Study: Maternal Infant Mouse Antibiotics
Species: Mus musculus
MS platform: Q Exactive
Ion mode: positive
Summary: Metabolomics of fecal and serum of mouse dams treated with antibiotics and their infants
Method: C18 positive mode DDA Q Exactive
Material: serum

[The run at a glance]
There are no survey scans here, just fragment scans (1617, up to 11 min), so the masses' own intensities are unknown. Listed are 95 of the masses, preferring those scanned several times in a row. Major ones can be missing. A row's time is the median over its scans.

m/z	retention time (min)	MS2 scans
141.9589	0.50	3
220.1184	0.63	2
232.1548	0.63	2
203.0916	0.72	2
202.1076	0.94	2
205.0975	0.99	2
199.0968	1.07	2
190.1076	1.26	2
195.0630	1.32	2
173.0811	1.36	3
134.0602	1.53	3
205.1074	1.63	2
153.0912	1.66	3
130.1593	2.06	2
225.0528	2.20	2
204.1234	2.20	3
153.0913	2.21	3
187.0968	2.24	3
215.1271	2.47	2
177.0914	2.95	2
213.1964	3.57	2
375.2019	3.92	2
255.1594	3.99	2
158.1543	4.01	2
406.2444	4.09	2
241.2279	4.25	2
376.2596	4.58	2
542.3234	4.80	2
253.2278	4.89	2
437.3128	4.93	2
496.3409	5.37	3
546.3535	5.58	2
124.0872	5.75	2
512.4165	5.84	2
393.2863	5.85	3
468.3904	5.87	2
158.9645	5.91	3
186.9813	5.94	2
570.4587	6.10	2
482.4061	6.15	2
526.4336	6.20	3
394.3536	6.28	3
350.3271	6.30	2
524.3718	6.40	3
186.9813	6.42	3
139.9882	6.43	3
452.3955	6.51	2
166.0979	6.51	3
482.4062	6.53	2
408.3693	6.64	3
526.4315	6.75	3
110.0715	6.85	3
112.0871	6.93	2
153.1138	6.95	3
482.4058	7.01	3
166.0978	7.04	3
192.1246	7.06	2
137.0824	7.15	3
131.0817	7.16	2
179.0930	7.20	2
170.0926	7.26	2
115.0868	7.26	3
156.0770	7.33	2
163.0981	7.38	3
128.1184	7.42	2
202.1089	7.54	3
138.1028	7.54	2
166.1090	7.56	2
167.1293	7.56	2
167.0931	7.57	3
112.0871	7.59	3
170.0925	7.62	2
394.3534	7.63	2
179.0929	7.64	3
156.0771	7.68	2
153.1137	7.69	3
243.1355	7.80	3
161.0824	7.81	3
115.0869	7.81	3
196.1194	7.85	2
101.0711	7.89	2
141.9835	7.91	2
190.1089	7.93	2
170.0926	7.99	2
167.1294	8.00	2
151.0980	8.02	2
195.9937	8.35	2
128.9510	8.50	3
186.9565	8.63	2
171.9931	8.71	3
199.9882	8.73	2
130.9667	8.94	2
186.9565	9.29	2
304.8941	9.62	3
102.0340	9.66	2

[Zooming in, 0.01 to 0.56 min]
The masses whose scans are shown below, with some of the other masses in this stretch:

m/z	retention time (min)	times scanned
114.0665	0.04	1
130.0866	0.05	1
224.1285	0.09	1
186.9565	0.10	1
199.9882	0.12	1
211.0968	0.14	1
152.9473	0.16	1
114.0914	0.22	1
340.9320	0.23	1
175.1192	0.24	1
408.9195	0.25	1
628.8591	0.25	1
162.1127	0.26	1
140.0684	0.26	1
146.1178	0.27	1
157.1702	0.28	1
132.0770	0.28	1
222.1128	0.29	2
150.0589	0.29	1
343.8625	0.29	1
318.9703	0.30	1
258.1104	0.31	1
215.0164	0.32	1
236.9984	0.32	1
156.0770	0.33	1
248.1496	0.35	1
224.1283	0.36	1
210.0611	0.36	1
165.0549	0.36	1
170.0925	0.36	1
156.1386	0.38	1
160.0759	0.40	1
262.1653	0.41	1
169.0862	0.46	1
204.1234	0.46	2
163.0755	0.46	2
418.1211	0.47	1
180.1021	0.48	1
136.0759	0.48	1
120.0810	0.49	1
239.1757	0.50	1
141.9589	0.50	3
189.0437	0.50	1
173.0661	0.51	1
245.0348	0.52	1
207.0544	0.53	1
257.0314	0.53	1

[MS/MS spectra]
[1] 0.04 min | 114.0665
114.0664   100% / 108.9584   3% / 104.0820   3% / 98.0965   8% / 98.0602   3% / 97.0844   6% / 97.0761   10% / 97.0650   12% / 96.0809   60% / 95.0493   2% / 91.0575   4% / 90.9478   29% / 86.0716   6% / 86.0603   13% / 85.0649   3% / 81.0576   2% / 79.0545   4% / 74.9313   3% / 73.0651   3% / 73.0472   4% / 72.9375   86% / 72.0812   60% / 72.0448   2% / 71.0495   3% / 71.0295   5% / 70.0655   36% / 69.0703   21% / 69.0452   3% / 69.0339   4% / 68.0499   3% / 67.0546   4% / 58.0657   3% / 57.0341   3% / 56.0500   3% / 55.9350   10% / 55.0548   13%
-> Best ion formula, uncertain: C4H8N3O+.

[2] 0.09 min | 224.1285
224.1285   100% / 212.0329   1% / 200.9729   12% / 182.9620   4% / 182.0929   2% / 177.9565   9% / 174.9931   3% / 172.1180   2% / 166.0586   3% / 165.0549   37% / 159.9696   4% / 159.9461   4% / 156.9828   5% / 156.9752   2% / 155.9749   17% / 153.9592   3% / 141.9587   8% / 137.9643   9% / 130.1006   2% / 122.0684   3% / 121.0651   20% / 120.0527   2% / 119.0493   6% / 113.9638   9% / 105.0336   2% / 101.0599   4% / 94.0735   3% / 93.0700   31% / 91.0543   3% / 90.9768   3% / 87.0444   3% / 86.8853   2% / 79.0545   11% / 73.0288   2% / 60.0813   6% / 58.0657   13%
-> Composition C12H18NO3+; not identified further. (p = 1.00)

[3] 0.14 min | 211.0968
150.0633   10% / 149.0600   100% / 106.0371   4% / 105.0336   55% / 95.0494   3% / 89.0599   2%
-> C11H15O4+; most likely C11H14O4 as [M+H]+. No structure assigned. (p = 1.00). Likely class: Benzene and substituted derivatives.
Structure candidates for C11H14O4 [M+H]+, most likely first:
2-(2-Hydroxyethoxy)ethyl benzoate, O=C(OCCOCCO)c1ccccc1 (0.57)
other (0.43)

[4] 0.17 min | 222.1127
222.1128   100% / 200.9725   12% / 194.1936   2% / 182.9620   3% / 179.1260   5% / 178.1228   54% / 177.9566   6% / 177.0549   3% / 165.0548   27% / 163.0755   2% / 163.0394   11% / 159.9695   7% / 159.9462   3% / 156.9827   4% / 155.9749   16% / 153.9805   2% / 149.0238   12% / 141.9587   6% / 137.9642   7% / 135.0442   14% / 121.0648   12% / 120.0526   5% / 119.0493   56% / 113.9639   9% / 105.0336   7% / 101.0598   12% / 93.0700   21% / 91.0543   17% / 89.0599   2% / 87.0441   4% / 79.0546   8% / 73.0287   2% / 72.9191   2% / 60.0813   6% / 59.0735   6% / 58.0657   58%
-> Composition C12H16NO3+; not identified further. (p = 1.00)

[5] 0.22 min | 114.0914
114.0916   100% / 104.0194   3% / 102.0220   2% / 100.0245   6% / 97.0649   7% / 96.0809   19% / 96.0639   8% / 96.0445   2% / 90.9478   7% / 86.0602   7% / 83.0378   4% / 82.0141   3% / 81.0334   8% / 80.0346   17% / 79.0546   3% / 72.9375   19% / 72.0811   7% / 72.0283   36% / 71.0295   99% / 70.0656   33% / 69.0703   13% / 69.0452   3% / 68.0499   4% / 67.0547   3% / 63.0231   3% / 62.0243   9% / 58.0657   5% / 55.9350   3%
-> C6H12NO+; most likely C6H11NO as [M+H]+. No structure assigned. Some main peaks are unassigned, so the spectrum may be mixed.

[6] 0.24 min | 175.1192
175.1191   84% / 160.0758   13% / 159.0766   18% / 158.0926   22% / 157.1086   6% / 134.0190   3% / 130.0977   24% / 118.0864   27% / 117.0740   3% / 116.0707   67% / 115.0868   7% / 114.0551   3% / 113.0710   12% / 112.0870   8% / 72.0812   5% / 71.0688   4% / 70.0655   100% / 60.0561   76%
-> Level 2: Arginine | C6H14N4O2 | [M+H]+ | N=C(N)NCCCC(N)C(=O)O. (Carboxylic acids and derivatives)

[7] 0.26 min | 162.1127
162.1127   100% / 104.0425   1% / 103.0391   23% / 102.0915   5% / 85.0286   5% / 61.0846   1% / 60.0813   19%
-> Composition C7H16NO3+; not identified further. (p = 1.00)

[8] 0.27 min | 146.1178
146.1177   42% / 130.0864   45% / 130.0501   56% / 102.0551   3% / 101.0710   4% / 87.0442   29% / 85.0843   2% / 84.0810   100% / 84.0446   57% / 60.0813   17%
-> Composition C7H16NO2+; not identified further. (p = 1.00)

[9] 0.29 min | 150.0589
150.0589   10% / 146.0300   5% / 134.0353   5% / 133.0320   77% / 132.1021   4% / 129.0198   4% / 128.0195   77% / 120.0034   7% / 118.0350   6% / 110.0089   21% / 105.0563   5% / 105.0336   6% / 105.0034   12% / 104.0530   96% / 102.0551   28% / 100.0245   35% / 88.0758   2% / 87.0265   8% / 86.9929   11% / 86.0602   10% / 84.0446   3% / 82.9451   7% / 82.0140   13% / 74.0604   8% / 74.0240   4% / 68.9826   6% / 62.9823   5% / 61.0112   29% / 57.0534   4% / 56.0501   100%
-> Methionine, CSCCC(N)C(=O)O; C5H11NO2S, [M+H]+. No standard was run. (p = 0.94).
Structure candidates for C5H11NO2S [M+H]+, most likely first:
Methionine, CSCCC(N)C(=O)O (0.94)
other (0.06)

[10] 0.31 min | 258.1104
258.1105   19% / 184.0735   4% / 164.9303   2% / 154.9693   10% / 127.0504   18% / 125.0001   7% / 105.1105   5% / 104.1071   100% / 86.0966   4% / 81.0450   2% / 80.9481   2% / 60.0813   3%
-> Composition C8H21NO6P+; not identified further. (p = 1.00) Likely class: Glycerophospholipids.

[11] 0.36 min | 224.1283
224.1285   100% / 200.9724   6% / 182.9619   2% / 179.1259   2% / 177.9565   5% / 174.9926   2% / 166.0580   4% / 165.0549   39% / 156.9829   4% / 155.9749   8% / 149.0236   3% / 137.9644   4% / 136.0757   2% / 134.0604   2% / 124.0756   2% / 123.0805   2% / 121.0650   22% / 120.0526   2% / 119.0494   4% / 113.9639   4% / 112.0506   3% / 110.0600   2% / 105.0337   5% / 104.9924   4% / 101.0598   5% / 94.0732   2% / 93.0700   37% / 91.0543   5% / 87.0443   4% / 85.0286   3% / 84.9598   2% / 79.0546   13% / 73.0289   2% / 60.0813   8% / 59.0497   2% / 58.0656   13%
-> Composition C12H18NO3+; not identified further. (p = 1.00)

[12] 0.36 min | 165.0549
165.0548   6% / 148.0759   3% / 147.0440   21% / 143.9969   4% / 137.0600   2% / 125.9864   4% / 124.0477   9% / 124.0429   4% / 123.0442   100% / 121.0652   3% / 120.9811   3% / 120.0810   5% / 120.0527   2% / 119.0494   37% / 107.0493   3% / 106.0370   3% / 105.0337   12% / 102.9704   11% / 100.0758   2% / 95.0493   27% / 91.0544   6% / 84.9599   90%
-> Composition C9H9O3+; not identified further. (p = 1.00)

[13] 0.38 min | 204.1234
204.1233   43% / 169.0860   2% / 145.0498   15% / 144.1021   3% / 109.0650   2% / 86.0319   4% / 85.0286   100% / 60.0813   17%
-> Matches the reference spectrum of Acetylcarnitine. Formula C9H18NO4, ion [M]+, structure CC(=O)OC(CC(=O)O)C[N+](C)(C)C.

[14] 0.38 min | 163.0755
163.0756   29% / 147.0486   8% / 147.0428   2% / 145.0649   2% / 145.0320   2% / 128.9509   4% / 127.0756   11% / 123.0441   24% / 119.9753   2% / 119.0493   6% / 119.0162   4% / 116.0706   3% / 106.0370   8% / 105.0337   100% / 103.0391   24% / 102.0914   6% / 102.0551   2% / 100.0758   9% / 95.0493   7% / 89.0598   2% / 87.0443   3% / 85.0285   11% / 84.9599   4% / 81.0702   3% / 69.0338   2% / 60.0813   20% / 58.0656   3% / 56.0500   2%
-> C10H11O2+; most likely C10H10O2 as [M+H]+. No structure assigned. (p = 0.92).
Structure candidates for C10H10O2 [M+H]+, most likely first:
Benzoylacetone, CC(=O)CC(=O)c1ccccc1 (0.13)
Allyl benzoate, C=CCOC(=O)c1ccccc1 (0.11)
other (0.76)

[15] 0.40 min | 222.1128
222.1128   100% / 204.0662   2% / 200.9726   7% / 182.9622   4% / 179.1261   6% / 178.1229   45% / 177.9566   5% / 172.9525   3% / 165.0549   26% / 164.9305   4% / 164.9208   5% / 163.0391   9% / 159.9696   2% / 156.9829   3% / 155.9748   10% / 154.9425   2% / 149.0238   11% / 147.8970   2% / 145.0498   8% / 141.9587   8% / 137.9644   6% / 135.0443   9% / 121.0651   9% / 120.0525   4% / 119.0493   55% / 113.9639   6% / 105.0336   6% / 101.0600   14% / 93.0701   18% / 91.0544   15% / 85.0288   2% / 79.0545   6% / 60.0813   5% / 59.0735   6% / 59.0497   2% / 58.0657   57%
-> Composition C12H16NO3+; not identified further. (p = 1.00)

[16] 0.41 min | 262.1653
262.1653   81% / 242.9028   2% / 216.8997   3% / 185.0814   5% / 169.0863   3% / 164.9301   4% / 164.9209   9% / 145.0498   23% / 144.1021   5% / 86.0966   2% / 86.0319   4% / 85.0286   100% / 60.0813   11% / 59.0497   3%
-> CAR 5:0;O, C12H23NO5, [M+H]+; acylcarnitine by its class-specific fragments. Only the carbons, unsaturation and extra oxygens of the chain are known.

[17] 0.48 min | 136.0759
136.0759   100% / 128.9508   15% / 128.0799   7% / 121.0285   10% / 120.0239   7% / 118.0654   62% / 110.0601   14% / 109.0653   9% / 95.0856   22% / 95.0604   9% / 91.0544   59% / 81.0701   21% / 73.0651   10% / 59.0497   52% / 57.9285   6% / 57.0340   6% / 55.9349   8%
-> Composition C8H10NO+; not identified further. (p = 1.00)

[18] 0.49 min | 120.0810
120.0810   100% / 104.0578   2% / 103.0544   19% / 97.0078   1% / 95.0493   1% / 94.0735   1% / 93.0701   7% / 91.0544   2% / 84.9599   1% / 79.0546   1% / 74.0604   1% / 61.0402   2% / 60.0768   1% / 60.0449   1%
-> Composition C8H10N+; not identified further. (p = 1.00)

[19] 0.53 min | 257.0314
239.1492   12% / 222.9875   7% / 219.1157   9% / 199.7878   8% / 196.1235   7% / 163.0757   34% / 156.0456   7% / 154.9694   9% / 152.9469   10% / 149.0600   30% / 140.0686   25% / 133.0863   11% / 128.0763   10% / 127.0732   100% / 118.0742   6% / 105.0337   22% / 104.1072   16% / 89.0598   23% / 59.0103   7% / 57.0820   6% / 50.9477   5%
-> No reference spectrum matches. No confident formula. Small ions: 133.0863 C6H13O3+, 89.0598 C4H9O2+. Commonly read as 89.0598 (polyethylene glycol unit), though other structures fit.

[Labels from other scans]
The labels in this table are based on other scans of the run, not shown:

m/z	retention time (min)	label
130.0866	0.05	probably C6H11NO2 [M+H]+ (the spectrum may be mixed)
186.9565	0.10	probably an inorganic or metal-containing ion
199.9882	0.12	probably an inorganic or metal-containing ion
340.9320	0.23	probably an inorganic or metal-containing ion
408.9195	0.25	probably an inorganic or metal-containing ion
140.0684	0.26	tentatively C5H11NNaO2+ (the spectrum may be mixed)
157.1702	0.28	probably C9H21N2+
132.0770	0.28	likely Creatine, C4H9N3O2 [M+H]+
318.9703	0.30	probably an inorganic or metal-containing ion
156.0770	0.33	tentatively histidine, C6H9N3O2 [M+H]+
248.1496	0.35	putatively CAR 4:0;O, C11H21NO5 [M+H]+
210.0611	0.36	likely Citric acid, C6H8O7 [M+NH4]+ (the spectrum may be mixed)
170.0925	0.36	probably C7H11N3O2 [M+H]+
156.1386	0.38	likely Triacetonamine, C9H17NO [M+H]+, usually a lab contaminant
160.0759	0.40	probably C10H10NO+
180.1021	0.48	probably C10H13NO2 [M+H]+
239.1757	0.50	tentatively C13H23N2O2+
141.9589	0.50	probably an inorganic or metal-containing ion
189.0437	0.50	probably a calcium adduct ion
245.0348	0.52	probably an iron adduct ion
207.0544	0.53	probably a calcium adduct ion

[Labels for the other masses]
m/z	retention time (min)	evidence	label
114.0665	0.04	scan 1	tentatively C4H8N3O+
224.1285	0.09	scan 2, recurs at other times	C12H18NO3+ (perhaps background, or a peak's tail)
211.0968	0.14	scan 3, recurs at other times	probably C11H14O4 [M+H]+ (perhaps background, or a peak's tail)
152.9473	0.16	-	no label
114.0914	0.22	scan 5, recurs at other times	probably C6H11NO [M+H]+ (the spectrum may be mixed) (perhaps background, or a peak's tail)
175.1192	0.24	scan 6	putatively Arginine, C6H14N4O2 [M+H]+
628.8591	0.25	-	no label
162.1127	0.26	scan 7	C7H16NO3+
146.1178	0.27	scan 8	C7H16NO2+
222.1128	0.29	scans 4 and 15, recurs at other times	C12H16NO3+ (perhaps background, or a peak's tail)
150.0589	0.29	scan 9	Methionine, C5H11NO2S [M+H]+
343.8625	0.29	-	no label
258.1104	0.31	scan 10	C8H21NO6P+
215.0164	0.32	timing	probably [M+Na]+ of the molecule that gives 210.0611 (likely Citric acid)
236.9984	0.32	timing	probably [M+2Na-H]+ of the molecule that gives 210.0611 (likely Citric acid)
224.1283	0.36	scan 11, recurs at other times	C12H18NO3+ (perhaps background, or a peak's tail)
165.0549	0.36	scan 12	C9H9O3+
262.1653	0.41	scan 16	CAR 5:0;O, C12H23NO5 [M+H]+
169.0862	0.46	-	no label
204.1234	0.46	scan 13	putatively Acetylcarnitine, C9H18NO4 [M]+
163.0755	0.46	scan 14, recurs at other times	probably C10H10O2 [M+H]+ (perhaps background, or a peak's tail)
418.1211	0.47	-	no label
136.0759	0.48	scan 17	C8H10NO+
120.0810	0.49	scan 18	C8H10N+
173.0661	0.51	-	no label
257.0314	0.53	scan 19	no label

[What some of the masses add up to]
- At 0.36 min, 3 masses probably come from one molecule, likely Citric acid (C6H8O7): 210.0611 [M+NH4]+, 215.0164 [M+Na]+ and 236.9984 [M+2Na-H]+.